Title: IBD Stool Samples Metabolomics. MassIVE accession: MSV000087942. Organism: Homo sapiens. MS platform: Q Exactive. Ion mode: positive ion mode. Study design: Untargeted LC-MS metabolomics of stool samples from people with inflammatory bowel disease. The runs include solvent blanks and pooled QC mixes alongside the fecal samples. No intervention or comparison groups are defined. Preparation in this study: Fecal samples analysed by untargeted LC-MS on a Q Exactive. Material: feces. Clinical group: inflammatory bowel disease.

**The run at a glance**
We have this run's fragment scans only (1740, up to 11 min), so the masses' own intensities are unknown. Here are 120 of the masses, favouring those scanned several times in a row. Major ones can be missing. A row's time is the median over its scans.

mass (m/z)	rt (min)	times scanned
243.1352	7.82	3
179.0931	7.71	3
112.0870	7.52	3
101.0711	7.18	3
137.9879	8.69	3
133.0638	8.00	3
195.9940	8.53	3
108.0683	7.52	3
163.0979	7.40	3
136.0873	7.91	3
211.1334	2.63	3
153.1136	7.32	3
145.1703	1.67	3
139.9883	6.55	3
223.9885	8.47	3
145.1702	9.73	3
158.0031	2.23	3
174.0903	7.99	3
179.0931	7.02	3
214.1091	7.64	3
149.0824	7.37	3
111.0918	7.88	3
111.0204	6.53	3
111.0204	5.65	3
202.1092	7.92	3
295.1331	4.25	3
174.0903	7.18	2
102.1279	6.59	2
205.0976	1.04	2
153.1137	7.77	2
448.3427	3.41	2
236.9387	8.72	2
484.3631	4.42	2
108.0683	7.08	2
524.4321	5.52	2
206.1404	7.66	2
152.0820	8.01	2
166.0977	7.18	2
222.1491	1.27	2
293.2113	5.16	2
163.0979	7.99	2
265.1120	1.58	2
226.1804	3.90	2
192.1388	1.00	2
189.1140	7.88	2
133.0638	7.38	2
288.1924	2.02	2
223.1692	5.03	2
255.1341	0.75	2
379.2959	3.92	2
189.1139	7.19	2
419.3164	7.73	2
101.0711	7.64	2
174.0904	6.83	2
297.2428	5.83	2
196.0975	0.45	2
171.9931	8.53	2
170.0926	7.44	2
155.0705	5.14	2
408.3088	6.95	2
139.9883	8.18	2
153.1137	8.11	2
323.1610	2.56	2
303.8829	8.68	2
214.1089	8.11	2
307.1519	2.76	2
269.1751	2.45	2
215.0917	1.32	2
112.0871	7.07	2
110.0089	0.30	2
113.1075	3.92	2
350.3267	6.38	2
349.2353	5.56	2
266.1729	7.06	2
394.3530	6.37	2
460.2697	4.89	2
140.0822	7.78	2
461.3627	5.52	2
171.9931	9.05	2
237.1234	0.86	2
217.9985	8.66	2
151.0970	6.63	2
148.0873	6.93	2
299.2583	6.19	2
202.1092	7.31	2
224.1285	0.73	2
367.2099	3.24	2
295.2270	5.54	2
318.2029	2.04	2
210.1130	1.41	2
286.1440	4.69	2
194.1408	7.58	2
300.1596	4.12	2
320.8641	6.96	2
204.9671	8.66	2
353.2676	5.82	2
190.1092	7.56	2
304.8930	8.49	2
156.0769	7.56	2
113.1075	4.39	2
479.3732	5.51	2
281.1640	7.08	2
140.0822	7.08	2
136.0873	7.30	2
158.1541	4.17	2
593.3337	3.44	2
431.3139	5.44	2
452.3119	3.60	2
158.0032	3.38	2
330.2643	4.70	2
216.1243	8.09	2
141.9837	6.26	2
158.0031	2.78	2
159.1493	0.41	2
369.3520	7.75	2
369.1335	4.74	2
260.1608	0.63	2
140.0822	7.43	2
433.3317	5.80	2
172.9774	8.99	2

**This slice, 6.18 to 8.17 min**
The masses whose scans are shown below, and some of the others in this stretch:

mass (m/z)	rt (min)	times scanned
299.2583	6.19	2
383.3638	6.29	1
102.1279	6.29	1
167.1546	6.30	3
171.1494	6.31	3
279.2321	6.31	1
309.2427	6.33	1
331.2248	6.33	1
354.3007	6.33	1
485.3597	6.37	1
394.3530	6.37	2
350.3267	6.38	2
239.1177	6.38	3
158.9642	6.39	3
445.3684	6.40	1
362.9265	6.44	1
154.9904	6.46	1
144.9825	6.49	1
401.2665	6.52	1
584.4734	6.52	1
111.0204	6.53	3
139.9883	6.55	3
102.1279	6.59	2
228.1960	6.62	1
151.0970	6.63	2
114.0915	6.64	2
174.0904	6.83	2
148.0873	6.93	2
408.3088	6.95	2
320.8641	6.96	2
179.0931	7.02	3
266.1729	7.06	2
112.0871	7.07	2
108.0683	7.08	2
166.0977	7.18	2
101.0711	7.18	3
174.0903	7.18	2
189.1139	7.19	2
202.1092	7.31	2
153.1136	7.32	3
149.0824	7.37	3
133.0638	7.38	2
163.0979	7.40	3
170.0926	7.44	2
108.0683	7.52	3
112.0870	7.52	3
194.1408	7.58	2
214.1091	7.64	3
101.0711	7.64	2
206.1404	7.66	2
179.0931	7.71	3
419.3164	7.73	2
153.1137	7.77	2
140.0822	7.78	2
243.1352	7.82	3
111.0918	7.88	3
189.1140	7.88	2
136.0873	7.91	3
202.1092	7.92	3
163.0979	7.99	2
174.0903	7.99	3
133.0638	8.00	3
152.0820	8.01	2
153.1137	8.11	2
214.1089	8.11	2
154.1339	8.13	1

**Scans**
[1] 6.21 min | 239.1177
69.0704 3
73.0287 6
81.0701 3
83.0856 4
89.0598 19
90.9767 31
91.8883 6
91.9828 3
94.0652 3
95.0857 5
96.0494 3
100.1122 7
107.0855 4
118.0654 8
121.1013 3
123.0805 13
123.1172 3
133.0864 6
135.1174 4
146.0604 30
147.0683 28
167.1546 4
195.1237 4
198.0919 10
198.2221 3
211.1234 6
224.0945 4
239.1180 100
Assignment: Best ion formula, uncertain: C15H15N2O+. The call may need more than this one scan.
Peak assignments:
69.0704 C5H9+
81.0701 C6H9+
94.0652 C6H8N+
95.0857 C7H11+
107.0855 C8H11+
118.0654 C8H8N+
123.0805 C8H11O+
146.0604 C9H8NO+ loss of C6H7N
147.0683 C9H9NO+•
198.0919 C13H12NO+ loss of C2H3N
211.1234 C14H15N2+ loss of CO
224.0945 C14H12N2O+•
239.1180 C15H15N2O+ precursor

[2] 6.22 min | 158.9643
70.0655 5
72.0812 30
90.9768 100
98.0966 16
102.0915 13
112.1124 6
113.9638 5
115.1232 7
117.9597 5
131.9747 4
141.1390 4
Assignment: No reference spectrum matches. No confident formula.

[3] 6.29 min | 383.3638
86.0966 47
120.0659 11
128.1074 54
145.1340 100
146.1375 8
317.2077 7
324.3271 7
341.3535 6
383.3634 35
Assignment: Ion C23H47N2O2+, likely [M+H]+ of C23H46N2O2; structure open.
Peak assignments:
86.0966 C5H12N+
128.1074 C7H14NO+
145.1340 C7H17N2O+
324.3271 C21H42NO+ loss of C2H5NO
341.3535 C21H45N2O+ loss of C2H2O
383.3634 C23H47N2O2+ precursor
Candidates for C23H46N2O2 [M+H]+, with the chance of each:
CCCCCCCCCCCCCCCC(=O)NCCCCCNC(C)=O (in silico) (0.19)
not listed (0.81)

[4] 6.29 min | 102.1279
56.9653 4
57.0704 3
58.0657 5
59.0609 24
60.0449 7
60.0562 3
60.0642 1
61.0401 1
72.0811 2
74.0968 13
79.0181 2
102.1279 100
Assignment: Composition C6H16N+; not identified further.

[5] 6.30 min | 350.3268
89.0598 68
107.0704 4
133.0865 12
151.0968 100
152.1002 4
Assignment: Tentatively 2-[2-(2-tridecoxyethoxy)ethoxy]ethanol, CCCCCCCCCCCCCOCCOCCOCCO or a related isomer (C19H40O4, [M+NH4]+).
Peak assignments:
107.0704 C4H11O3+
151.0968 C6H15O4+

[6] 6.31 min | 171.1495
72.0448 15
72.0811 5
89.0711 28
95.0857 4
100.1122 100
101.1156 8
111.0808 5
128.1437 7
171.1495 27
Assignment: Ion C9H19N2O+, likely [M+H]+ of C9H18N2O; structure open.
Peak assignments:
72.0448 C3H6NO+ loss of C6H13N
72.0811 C4H10N+ loss of C5H9NO
89.0711 C3H9N2O+ loss of C6H10
95.0857 C7H11+ loss of C2H8N2O
100.1122 C6H14N+ loss of C3H5NO
111.0808 C7H11O+ loss of C2H8N2
128.1437 C8H18N+ loss of HNCO
171.1495 C9H19N2O+ precursor
Candidates for C9H18N2O [M+H]+, with the chance of each:
3-amino-N-cyclohexylpropanamide, NCCC(=O)NC1CCCCC1 (0.04)
1-Cyclohexyl-3-ethylurea, CCNC(=O)NC1CCCCC1 (0.04)
2-amino-N-cyclohexylpropanamide, CC(N)C(=O)NC1CCCCC1 (0.03)
not listed (0.89)

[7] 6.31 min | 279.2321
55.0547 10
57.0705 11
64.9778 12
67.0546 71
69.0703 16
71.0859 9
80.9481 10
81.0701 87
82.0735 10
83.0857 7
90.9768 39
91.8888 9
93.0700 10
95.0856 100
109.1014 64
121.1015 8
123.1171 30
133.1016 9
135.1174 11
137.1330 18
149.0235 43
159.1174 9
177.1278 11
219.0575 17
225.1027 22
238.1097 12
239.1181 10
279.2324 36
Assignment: Composition C18H31O2+; not identified further. Likely class: Fatty Acyls.
Peak assignments:
55.0547 C4H7+
57.0705 C4H9+
67.0546 C5H7+
69.0703 C5H9+
71.0859 C5H11+
81.0701 C6H9+
83.0857 C6H11+
93.0700 C7H9+
95.0856 C7H11+
109.1014 C8H13+
121.1015 C9H13+
123.1171 C9H15+
133.1016 C10H13+
135.1174 C10H15+
137.1330 C10H17+
177.1278 C12H17O+
279.2324 C18H31O2+ precursor

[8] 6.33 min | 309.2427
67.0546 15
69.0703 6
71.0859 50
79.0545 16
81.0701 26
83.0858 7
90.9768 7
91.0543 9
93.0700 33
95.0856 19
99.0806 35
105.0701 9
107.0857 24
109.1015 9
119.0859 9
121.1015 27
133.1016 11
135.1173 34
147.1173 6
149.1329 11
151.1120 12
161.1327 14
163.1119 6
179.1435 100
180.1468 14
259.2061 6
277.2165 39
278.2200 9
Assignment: Composition C19H33O3+; not identified further. Likely class: Fatty Acyls.
Peak assignments:
67.0546 C5H7+
69.0703 C5H9+
71.0859 C5H11+
79.0545 C6H7+
81.0701 C6H9+
83.0858 C6H11+
91.0543 C7H7+
93.0700 C7H9+
95.0856 C7H11+
99.0806 C6H11O+
105.0701 C8H9+
107.0857 C8H11+
109.1015 C8H13+
119.0859 C9H11+
121.1015 C9H13+
133.1016 C10H13+
135.1173 C10H15+
147.1173 C11H15+
149.1329 C11H17+
151.1120 C10H15O+
161.1327 C12H17+
163.1119 C11H15O+
179.1435 C12H19O+
259.2061 C18H27O+
277.2165 C18H29O2+ loss of CH4O

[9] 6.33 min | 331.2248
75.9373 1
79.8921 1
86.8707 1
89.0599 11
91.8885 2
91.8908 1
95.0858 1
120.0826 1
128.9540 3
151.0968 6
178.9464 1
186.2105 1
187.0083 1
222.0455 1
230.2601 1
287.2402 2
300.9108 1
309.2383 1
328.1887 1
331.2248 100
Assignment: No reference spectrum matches. No confident formula. Small ions: 151.0968 C6H15O4+, 95.0858 C7H11+, 89.0599 C4H9O2+.

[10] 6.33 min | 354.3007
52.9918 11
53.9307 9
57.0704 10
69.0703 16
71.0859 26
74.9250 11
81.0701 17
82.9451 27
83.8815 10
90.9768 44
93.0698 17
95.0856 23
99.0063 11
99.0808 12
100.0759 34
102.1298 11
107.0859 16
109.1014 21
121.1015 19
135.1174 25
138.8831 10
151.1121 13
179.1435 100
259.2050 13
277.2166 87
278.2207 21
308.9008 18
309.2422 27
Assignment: Composition C21H40NO3+; not identified further.
Peak assignments:
57.0704 C4H9+
69.0703 C5H9+
71.0859 C5H11+
81.0701 C6H9+
93.0698 C7H9+
95.0856 C7H11+
99.0808 C6H11O+
107.0859 C8H11+
109.1014 C8H13+
121.1015 C9H13+
135.1174 C10H15+
151.1121 C10H15O+
179.1435 C12H19O+
277.2166 C18H29O2+
309.2422 C19H33O3+ loss of C2H7N

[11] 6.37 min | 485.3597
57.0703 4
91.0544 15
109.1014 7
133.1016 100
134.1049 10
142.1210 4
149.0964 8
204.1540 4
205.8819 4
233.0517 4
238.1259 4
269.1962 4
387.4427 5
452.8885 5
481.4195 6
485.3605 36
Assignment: Ion C29H50NaO4+, likely [M+Na]+ of C29H50O4; structure open. This ion alone may not settle the call.
Peak assignments:
57.0703 C4H9+
91.0544 C7H7+
109.1014 C8H13+
133.1016 C10H13+
149.0964 C10H13O+
485.3605 C29H50NaO4+ precursor

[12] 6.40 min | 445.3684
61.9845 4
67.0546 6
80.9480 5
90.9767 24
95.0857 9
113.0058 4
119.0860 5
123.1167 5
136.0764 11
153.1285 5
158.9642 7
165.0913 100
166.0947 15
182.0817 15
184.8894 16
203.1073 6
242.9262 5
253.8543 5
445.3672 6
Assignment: Best ion formula, uncertain: C29H49O3+.
Peak assignments:
67.0546 C5H7+
95.0857 C7H11+
119.0860 C9H11+
123.1167 C9H15+
153.1285 C10H17O+
165.0913 C10H13O2+
203.1073 C13H15O2+
445.3672 C29H49O3+ precursor

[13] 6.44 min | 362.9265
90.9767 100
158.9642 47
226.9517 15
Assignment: Likely salt cluster ion.

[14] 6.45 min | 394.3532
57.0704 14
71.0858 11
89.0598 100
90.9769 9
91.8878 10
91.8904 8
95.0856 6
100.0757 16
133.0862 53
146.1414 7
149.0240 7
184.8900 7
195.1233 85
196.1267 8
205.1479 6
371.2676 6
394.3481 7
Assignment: Ion C21H48NO5+, likely [M+NH4]+ of C21H44O5; structure open. Likely class: Organooxygen compounds.
Peak assignments:
57.0704 C4H9+
71.0858 C5H11+
95.0856 C7H11+
195.1233 C8H19O5+
Candidates for C21H44O5 [M+NH4]+, with the chance of each:
2-[2-[2-(2-tridecoxyethoxy)ethoxy]ethoxy]ethanol, CCCCCCCCCCCCCOCCOCCOCCOCCO (0.13)
2-[2-[2-(2-tridecan-7-yloxyethoxy)ethoxy]ethoxy]ethanol, CCCCCCC(CCCCCC)OCCOCCOCCOCCO (0.06)
CCCCCCCCCCCC(C)OCCOCCOCCOCCO (in silico) (0.04)
not listed (0.77)

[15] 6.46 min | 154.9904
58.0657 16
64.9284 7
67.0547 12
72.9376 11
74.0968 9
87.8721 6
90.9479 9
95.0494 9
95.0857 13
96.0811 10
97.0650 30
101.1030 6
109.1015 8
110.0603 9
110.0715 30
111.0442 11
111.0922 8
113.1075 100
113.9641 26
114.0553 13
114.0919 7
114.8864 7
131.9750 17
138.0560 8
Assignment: Likely inorganic or metal-containing ion. A better scan would help confirm this.

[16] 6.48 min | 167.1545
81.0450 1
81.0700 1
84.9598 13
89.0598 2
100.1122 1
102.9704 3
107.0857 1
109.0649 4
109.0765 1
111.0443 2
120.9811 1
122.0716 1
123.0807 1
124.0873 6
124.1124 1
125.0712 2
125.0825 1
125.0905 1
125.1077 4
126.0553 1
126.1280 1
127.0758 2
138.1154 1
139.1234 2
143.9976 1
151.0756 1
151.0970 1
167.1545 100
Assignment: Best ion formula, uncertain: C10H19N2+. The call may need more than this one scan.

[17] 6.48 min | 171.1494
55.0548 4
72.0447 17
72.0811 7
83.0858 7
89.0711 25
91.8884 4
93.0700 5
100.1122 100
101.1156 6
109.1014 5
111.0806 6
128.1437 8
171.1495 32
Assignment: Ion C9H19N2O+, likely [M+H]+ of C9H18N2O; structure open.
Peak assignments:
55.0548 C4H7+
72.0447 C3H6NO+ loss of C6H13N
72.0811 C4H10N+ loss of C5H9NO
83.0858 C6H11+ loss of C3H8N2O
89.0711 C3H9N2O+ loss of C6H10
93.0700 C7H9+
100.1122 C6H14N+ loss of C3H5NO
109.1014 C8H13+ loss of CH6N2O
111.0806 C7H11O+ loss of C2H8N2
128.1437 C8H18N+ loss of HNCO
171.1495 C9H19N2O+ precursor
Candidates for C9H18N2O [M+H]+, with the chance of each:
3-amino-N-cyclohexylpropanamide, NCCC(=O)NC1CCCCC1 (0.04)
1-Cyclohexyl-3-ethylurea, CCNC(=O)NC1CCCCC1 (0.04)
2-amino-N-cyclohexylpropanamide, CC(N)C(=O)NC1CCCCC1 (0.03)
not listed (0.89)

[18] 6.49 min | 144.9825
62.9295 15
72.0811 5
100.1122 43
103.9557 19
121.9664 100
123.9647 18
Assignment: Likely inorganic or metal-containing ion.

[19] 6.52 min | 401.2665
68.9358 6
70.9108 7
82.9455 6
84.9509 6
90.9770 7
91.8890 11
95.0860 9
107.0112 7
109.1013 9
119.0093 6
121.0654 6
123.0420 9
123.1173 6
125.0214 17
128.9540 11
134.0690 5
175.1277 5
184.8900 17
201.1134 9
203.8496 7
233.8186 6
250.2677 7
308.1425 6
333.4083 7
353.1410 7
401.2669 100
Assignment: Best ion formula, uncertain: C23H38NaO4+.

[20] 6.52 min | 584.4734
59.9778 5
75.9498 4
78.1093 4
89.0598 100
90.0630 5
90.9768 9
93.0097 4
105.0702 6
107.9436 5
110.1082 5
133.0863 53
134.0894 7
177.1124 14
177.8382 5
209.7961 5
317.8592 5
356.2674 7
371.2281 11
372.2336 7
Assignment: Best ion formula, uncertain: C30H66NO9+. A better scan would help confirm this.
Peak assignments:
89.0598 C4H9O2+
105.0702 C8H9+
133.0863 C6H13O3+
177.1124 C8H17O4+
371.2281 C16H35O9+
Candidates for C30H62O9 [M+NH4]+, with the chance of each:
CCCCCCCCCCCCCCOCCOCCOCCOCCOCCOCCOCCOCCO (0.20)
not listed (0.80)

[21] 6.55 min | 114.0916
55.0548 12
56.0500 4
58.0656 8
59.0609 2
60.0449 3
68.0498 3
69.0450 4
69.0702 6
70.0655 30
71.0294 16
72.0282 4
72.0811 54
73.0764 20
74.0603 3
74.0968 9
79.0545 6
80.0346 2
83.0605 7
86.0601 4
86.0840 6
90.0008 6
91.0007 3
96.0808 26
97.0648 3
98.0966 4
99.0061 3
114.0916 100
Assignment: Composition C6H12NO+; not identified further.
Peak assignments:
55.0548 C4H7+ loss of C2H5NO
56.0500 C3H6N+ loss of C3H6O
58.0656 C3H8N+ loss of C3H4O
60.0449 C2H6NO+ loss of C4H6
68.0498 C4H6N+ loss of C2H6O
69.0702 C5H9+ loss of CH3NO
70.0655 C4H8N+ loss of C2H4O
72.0811 C4H10N+ loss of C2H2O
74.0603 C3H8NO+ loss of C3H4
79.0545 C6H7+ loss of H2O + NH3
86.0601 C4H8NO+ loss of C2H4
96.0808 C6H10N+ loss of H2O
97.0648 C6H9O+ loss of NH3
114.0916 C6H12NO+ precursor

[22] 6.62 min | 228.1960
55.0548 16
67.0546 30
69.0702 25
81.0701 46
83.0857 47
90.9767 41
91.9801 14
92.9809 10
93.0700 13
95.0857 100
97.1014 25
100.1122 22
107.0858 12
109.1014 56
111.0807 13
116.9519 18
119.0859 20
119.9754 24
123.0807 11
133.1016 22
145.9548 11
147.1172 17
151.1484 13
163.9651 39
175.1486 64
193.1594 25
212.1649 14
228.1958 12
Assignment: Composition C13H26NO2+; not identified further. Likely class: Fatty Acyls.
Peak assignments:
55.0548 C4H7+
67.0546 C5H7+
69.0702 C5H9+
81.0701 C6H9+
83.0857 C6H11+
93.0700 C7H9+
95.0857 C7H11+
97.1014 C7H13+
100.1122 C6H14N+
107.0858 C8H11+
109.1014 C8H13+
111.0807 C7H11O+
119.0859 C9H11+
123.0807 C8H11O+
133.1016 C10H13+
147.1172 C11H15+
151.1484 C11H19+ loss of C2H7NO2
175.1486 C13H19+ loss of 2 H2O + NH3
193.1594 C13H21O+ loss of H2O + NH3
212.1649 C12H22NO2+ loss of CH4
228.1958 C13H26NO2+ precursor

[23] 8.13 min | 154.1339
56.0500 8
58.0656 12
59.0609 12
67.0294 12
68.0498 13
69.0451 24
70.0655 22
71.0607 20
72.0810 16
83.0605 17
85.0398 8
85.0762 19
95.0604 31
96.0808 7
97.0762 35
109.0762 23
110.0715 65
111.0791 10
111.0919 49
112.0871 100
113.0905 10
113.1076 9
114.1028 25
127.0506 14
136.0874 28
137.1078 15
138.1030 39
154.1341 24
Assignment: Ion C8H16N3+, likely [M+H]+ of C8H15N3; structure open.
Peak assignments:
56.0500 C3H6N+ loss of C5H10N2
58.0656 C3H8N+ loss of C5H8N2
59.0609 C2H7N2+ loss of C6H9N
67.0294 C3H3N2+ loss of C5H13N
68.0498 C4H6N+ loss of C4H10N2
69.0451 C3H5N2+ loss of C5H11N
70.0655 C4H8N+ loss of C4H8N2
71.0607 C3H7N2+ loss of C5H9N
72.0810 C4H10N+ loss of C4H6N2
83.0605 C4H7N2+ loss of C4H9N
85.0762 C4H9N2+ loss of C4H7N
95.0604 C5H7N2+ loss of C3H9N
96.0808 C6H10N+ loss of C2H6N2
97.0762 C5H9N2+ loss of C3H7N
109.0762 C6H9N2+ loss of C2H7N
110.0715 C5H8N3+ loss of C3H8
111.0919 C6H11N2+ loss of C2H5N
112.0871 C5H10N3+ loss of C3H6
113.1076 C6H13N2+ loss of C2H3N
114.1028 C5H12N3+ loss of C3H4
137.1078 C8H13N2+ loss of NH3
138.1030 C7H12N3+ loss of CH4
154.1341 C8H16N3+ precursor

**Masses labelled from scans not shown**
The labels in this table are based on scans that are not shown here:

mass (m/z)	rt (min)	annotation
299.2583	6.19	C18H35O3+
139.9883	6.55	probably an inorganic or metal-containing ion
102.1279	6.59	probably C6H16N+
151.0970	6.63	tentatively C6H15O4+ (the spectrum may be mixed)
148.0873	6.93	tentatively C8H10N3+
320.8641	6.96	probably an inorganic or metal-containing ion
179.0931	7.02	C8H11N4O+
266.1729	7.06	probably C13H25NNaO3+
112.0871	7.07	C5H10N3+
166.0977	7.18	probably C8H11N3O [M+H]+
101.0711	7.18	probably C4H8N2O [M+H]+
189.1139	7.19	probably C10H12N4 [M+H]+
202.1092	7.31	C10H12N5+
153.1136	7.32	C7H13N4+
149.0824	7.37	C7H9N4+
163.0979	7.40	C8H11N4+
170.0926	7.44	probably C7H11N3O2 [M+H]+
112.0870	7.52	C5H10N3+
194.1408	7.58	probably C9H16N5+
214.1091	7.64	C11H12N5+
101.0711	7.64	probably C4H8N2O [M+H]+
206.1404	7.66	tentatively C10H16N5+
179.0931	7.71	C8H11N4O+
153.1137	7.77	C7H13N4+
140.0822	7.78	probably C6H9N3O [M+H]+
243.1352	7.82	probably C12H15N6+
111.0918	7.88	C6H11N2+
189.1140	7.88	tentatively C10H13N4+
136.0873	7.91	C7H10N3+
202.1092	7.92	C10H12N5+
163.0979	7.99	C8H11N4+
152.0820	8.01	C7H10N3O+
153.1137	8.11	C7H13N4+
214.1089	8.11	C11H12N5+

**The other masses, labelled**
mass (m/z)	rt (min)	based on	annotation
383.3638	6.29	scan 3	probably C23H46N2O2 [M+H]+
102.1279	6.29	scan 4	probably C6H16N+
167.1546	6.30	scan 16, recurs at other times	tentatively C10H19N2+ (perhaps background, or a peak's tail)
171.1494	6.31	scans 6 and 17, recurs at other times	probably C9H18N2O [M+H]+ (perhaps background, or a peak's tail)
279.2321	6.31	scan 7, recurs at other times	C18H31O2+ (perhaps background, or a peak's tail)
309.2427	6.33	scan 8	C19H33O3+
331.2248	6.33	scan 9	unassigned
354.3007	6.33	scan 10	C21H40NO3+
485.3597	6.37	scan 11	probably C29H50O4 [M+Na]+
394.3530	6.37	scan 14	probably C21H44O5 [M+NH4]+
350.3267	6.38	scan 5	tentatively 2-[2-(2-tridecoxyethoxy)ethoxy]ethanol or an isomer, C19H40O4 [M+NH4]+, usually a lab contaminant
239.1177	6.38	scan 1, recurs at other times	tentatively C15H15N2O+ (perhaps background, or a peak's tail)
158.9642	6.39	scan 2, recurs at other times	unassigned (perhaps background, or a peak's tail)
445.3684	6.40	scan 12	tentatively C29H49O3+
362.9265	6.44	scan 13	probably a salt cluster ion
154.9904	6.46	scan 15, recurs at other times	probably an inorganic or metal-containing ion (perhaps background, or a peak's tail)
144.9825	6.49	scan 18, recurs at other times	probably an inorganic or metal-containing ion (perhaps background, or a peak's tail)
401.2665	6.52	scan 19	tentatively C23H38NaO4+
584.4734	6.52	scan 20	tentatively C30H66NO9+
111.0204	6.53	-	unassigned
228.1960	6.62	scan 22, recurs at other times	C13H26NO2+ (perhaps background, or a peak's tail)
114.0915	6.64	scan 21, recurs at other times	C6H12NO+ (perhaps background, or a peak's tail)
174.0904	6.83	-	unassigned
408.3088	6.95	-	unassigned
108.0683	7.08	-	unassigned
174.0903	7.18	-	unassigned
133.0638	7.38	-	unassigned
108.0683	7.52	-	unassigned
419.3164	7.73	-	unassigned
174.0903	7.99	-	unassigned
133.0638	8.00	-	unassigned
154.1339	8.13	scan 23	probably C8H15N3 [M+H]+